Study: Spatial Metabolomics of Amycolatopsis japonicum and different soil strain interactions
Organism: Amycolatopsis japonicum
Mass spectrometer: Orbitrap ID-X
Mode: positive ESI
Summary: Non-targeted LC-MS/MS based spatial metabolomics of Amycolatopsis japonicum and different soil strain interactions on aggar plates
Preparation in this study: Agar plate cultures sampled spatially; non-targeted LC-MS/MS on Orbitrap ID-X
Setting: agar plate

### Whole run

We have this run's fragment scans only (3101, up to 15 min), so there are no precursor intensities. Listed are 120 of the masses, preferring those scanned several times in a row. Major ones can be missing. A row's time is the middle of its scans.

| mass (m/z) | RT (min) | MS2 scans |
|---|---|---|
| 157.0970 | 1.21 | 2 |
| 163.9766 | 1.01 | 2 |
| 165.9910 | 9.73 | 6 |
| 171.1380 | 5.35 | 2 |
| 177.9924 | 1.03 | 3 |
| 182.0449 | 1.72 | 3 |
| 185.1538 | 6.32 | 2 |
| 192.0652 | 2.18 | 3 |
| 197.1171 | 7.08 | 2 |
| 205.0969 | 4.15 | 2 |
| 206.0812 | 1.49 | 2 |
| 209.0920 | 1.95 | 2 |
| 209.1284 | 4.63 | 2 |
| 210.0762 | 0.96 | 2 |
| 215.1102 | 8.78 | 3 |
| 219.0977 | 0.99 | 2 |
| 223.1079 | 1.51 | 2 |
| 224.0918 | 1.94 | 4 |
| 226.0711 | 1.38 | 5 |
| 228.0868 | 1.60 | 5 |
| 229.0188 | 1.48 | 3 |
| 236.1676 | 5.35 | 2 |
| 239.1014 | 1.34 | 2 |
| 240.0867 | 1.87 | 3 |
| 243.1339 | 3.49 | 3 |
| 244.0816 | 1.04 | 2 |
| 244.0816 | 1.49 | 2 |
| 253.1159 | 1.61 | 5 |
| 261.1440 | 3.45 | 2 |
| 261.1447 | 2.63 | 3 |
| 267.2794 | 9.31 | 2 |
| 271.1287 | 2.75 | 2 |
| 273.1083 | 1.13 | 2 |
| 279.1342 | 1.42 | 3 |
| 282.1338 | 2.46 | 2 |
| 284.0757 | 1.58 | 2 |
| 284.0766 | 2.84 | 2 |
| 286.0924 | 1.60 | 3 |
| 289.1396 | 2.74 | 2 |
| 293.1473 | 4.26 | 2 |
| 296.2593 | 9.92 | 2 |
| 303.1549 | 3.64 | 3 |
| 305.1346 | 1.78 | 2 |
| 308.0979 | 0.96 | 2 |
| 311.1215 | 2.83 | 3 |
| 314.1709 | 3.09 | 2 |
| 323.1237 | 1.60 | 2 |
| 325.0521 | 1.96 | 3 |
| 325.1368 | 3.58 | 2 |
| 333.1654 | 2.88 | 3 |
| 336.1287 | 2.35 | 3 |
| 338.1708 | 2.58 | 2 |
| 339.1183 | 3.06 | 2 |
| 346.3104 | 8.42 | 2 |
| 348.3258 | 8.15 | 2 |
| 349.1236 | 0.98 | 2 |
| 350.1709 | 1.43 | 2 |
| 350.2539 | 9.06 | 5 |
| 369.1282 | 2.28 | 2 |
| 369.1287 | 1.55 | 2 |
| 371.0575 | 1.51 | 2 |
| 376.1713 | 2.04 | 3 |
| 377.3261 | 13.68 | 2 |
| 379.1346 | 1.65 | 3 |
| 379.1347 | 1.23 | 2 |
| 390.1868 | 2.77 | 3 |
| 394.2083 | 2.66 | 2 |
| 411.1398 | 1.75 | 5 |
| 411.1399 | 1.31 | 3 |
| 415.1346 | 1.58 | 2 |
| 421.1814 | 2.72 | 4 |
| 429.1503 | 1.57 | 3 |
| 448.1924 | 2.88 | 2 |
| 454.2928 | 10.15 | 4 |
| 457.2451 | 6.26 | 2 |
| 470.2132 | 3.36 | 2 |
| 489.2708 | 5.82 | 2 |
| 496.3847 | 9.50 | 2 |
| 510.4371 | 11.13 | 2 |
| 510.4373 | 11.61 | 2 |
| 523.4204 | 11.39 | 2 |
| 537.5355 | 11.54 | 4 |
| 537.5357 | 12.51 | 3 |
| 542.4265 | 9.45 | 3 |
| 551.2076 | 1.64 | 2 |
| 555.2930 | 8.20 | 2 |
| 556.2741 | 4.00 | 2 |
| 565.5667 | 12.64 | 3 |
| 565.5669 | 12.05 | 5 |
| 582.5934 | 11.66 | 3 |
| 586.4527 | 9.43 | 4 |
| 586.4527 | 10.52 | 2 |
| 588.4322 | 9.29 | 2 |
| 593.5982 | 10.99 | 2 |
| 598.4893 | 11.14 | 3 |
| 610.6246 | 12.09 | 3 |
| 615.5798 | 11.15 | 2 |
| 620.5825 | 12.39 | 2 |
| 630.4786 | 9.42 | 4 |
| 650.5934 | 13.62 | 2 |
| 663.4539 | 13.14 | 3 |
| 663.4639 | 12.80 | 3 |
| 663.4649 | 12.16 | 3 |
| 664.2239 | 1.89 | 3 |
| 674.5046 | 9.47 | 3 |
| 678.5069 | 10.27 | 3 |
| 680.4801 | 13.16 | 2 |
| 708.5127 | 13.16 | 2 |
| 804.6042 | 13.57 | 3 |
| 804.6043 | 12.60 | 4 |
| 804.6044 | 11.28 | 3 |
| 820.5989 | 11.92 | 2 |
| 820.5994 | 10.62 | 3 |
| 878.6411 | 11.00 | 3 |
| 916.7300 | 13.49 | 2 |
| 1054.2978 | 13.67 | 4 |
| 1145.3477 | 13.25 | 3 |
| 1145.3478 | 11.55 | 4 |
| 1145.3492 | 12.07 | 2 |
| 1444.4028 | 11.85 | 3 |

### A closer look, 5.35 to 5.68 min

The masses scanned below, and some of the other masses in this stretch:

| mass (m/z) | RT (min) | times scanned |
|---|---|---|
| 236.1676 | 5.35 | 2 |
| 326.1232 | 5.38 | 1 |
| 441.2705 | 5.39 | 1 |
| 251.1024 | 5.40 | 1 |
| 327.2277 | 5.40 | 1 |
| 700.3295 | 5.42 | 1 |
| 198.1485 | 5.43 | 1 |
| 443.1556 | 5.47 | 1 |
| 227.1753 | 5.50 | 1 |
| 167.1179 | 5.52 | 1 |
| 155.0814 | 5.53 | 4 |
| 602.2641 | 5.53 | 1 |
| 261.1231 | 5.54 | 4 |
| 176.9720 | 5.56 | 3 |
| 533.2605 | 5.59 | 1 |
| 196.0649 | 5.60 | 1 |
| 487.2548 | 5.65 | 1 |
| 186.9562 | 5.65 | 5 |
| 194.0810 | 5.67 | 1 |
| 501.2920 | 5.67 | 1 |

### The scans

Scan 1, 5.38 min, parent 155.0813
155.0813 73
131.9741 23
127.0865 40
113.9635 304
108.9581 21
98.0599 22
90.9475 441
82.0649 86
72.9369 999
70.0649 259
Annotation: Tentative composition C7H11N2O2+. Some main peaks are unassigned, so the spectrum may be mixed.

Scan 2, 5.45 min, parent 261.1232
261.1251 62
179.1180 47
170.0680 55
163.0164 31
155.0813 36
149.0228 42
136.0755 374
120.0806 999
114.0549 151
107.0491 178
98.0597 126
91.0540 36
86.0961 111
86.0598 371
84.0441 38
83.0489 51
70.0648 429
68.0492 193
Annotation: The ion is C14H17N2O3+. Confidence 1.00.
Peaks: m/z 261.1251 C14H17N2O3+ (precursor); m/z 179.1180 C10H15N2O+; m/z 149.0228 C8H5O3+; m/z 136.0755 C8H10NO+; m/z 120.0806 C8H10N+; m/z 114.0549 C5H8NO2+; m/z 107.0491 C7H7O+; m/z 98.0597 C5H8NO+; m/z 86.0961 C5H12N+; m/z 86.0598 C4H8NO+; m/z 83.0489 C5H7O+; m/z 70.0648 C4H8N+; m/z 68.0492 C4H6N+

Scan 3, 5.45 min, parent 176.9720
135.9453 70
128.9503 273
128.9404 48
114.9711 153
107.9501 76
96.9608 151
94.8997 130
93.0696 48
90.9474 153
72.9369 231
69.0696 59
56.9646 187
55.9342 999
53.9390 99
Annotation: Likely inorganic or metal-containing ion. Confidence 0.80.

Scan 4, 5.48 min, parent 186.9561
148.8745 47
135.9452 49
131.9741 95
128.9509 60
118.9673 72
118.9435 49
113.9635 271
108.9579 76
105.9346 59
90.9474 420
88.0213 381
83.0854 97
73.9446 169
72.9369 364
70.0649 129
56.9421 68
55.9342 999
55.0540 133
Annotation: Likely inorganic or metal-containing ion. Confidence 0.80.

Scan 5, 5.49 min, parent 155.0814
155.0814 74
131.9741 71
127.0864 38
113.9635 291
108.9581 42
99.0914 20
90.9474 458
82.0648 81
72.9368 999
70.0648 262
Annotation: Tentative composition C7H11N2O2+. Some main peaks are unassigned, so the spectrum may be mixed.

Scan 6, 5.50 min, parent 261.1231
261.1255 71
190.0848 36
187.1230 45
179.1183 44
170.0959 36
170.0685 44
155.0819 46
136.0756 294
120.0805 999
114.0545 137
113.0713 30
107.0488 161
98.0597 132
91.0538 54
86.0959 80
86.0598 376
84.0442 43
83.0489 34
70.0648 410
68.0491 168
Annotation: The ion is C14H17N2O3+. Confidence 1.00. Class: Carboxylic acids and derivatives.
Peaks: m/z 261.1255 C14H17N2O3+ (precursor); m/z 187.1230 C12H15N2+; m/z 179.1183 C10H15N2O+; m/z 155.0819 C7H11N2O2+; m/z 136.0756 C8H10NO+; m/z 120.0805 C8H10N+; m/z 114.0545 C5H8NO2+; m/z 107.0488 C7H7O+; m/z 98.0597 C5H8NO+; m/z 91.0538 C7H7+; m/z 86.0959 C5H12N+; m/z 86.0598 C4H8NO+; m/z 84.0442 C4H6NO+; m/z 70.0648 C4H8N+; m/z 68.0491 C4H6N+

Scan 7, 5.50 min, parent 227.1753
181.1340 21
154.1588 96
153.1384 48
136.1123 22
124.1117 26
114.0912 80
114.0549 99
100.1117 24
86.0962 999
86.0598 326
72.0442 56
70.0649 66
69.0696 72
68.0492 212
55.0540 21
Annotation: Likely formula C12H22N2O2 ([M+H]+, ion C12H23N2O2+). Confidence 0.90. Class: Carboxylic acids and derivatives.
Peaks: m/z 154.1588 C10H20N+; m/z 153.1384 C9H17N2+; m/z 114.0912 C6H12NO+; m/z 114.0549 C5H8NO2+; m/z 86.0962 C5H12N+; m/z 86.0598 C4H8NO+; m/z 72.0442 C3H6NO+; m/z 70.0649 C4H8N+; m/z 69.0696 C5H9+; m/z 68.0492 C4H6N+
Possible structures for C12H22N2O2 [M+H]+ (probability): 0.48 Cyclo(L-leucyl-leucyl), CC(C)CC1NC(=O)C(CC(C)C)NC1=O; 0.04 Cyclo-(Leu-Ile), CCC(C)C1N=C(O)C(CC(C)C)N=C1O; 0.48 none of these

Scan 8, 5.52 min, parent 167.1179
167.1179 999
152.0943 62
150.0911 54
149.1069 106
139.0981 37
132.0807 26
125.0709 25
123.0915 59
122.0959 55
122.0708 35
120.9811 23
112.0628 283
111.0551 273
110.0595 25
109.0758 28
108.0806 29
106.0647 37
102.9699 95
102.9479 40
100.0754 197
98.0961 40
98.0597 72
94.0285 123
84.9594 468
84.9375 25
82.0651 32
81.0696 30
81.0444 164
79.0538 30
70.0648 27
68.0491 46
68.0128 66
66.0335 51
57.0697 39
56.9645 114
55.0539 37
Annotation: Likely formula C9H14N2O ([M+H]+, ion C9H15N2O+). Confidence 0.88.
Peaks: m/z 167.1179 C9H15N2O+ (precursor); m/z 152.0943 C8H12N2O+•; m/z 150.0911 C9H12NO+; m/z 149.1069 C9H13N2+; m/z 132.0807 C9H10N+; m/z 125.0709 C6H9N2O+; m/z 123.0915 C7H11N2+; m/z 122.0959 C8H12N+; m/z 111.0551 C5H7N2O+; m/z 110.0595 C6H8NO+; m/z 109.0758 C6H9N2+; m/z 108.0806 C7H10N+; m/z 106.0647 C7H8N+; m/z 100.0754 C5H10NO+; m/z 98.0961 C6H12N+; m/z 98.0597 C5H8NO+; m/z 94.0285 C5H4NO+; m/z 82.0651 C5H8N+; m/z 81.0696 C6H9+; m/z 81.0444 C4H5N2+; m/z 79.0538 C6H7+; m/z 70.0648 C4H8N+; m/z 68.0491 C4H6N+; m/z 68.0128 C3H2NO+; m/z 66.0335 C4H4N+; m/z 57.0697 C4H9+; m/z 55.0539 C4H7+

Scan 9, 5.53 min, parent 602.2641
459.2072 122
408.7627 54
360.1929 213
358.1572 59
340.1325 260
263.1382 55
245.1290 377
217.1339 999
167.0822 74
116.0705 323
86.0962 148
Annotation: Likely formula C29H39N5O7S ([M+H]+, ion C29H40N5O7S+). Confidence 0.98.
Peaks: m/z 340.1325 C15H22N3O4S+; m/z 263.1382 C14H19N2O3+; m/z 245.1290 C14H17N2O2+; m/z 217.1339 C13H17N2O+; m/z 167.0822 C8H11N2O2+; m/z 116.0705 C5H10NO2+; m/z 86.0962 C5H12N+
Possible structures for C29H39N5O7S [M+H]+ (probability): 0.22 CSCCC(NC(=O)C1CCC(=O)N1)C(=O)N1CCCC1C(=O)NC(Cc1ccccc1)C(=O)N1CCCC1C(=O)O (in silico); 0.78 none of these

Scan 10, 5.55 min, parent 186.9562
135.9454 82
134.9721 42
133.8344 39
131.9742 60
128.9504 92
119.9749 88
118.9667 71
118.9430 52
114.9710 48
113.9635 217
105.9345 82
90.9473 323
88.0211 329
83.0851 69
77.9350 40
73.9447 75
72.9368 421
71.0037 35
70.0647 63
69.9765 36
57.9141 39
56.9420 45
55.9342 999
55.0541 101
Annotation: Likely inorganic or metal-containing ion. Confidence 0.80.

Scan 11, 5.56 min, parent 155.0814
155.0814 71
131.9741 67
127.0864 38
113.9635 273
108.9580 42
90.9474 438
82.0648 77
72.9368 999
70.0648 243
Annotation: Tentative composition C7H11N2O2+. Some main peaks are unassigned, so the spectrum may be mixed.

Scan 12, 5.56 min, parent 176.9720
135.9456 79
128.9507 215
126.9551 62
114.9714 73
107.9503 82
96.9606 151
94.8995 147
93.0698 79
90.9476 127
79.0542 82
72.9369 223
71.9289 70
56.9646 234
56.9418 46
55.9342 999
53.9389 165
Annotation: Likely inorganic or metal-containing ion. Confidence 0.80.

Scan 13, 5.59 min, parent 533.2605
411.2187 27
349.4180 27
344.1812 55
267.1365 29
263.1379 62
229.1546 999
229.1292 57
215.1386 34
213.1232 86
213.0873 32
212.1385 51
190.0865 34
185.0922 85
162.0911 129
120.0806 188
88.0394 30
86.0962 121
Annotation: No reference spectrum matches. Ranked ion formulas (unconfirmed): C26H37N4O8+ 0.20. Fragments with one fitting formula: 120.0806 C8H10N+, 86.0962 C5H12N+. Often a marker: 120.0806 (phenylalanine immonium); isomers are possible.

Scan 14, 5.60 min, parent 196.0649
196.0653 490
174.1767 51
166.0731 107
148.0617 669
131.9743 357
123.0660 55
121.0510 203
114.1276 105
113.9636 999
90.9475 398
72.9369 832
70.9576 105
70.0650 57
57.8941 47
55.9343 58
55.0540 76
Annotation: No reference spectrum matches. No formula scored well. Mass differences fit CH4S to 148.0617. Fragments with one fitting formula: 148.0617 C6H6N5+, 123.0660 C5H7N4+, 121.0510 C5H5N4+, 70.0650 C4H8N+, 55.0540 C4H7+.

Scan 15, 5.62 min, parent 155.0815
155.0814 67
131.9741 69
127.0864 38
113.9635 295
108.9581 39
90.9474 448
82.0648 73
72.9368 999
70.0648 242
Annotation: Tentative composition C7H11N2O2+. Some main peaks are unassigned, so the spectrum may be mixed.

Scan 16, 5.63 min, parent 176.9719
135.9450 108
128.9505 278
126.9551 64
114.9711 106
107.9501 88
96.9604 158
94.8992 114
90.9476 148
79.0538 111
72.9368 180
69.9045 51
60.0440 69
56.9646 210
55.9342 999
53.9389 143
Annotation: Likely inorganic or metal-containing ion. Confidence 0.80.

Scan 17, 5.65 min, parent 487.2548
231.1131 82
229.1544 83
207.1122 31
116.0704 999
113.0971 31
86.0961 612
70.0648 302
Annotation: Tentative composition C25H35N4O6+. Confidence 0.66.
Peaks: m/z 231.1131 C13H15N2O2+; m/z 229.1544 C11H21N2O3+; m/z 116.0704 C5H10NO2+; m/z 86.0961 C5H12N+; m/z 70.0648 C4H8N+
Possible structures for C25H34N4O6 [M+H]+ (probability): 0.14 CC(C)CC(NC(=O)C(Cc1ccccc1)NC(=O)C1CCC(=O)N1)C(=O)N1CCCC1C(=O)O (in silico); 0.86 none of these

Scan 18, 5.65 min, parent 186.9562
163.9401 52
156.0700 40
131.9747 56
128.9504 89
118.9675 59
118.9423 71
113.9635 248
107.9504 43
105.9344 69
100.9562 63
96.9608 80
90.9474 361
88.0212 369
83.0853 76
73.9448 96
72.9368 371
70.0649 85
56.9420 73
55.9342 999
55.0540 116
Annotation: Likely inorganic or metal-containing ion. Confidence 0.80.

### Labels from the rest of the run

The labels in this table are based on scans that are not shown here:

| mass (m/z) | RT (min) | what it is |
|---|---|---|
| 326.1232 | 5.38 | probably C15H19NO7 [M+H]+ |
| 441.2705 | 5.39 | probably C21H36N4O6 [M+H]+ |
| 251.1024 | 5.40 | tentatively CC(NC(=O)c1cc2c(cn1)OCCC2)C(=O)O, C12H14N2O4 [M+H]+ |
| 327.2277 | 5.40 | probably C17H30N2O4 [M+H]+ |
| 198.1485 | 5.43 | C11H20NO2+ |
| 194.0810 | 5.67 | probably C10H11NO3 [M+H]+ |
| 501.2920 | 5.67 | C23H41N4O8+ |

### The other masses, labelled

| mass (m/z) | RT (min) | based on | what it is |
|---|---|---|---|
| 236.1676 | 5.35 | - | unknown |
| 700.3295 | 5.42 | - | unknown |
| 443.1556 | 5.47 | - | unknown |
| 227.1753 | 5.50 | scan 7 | probably C12H22N2O2 [M+H]+ |
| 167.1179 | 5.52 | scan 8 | probably C9H14N2O [M+H]+ |
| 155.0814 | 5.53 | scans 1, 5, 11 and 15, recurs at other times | tentatively C7H11N2O2+ (the spectrum may be mixed) (perhaps background, or a peak's tail) |
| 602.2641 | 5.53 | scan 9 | probably C29H39N5O7S [M+H]+ |
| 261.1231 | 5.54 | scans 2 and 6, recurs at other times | C14H17N2O3+ (perhaps background, or a peak's tail) |
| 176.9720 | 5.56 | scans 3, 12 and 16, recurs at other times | probably an inorganic or metal-containing ion (perhaps background, or a peak's tail) |
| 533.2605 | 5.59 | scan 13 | unknown |
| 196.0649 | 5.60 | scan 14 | unknown |
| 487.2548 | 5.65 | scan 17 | tentatively C25H35N4O6+ |
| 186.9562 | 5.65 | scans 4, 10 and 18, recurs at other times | probably an inorganic or metal-containing ion (perhaps background, or a peak's tail) |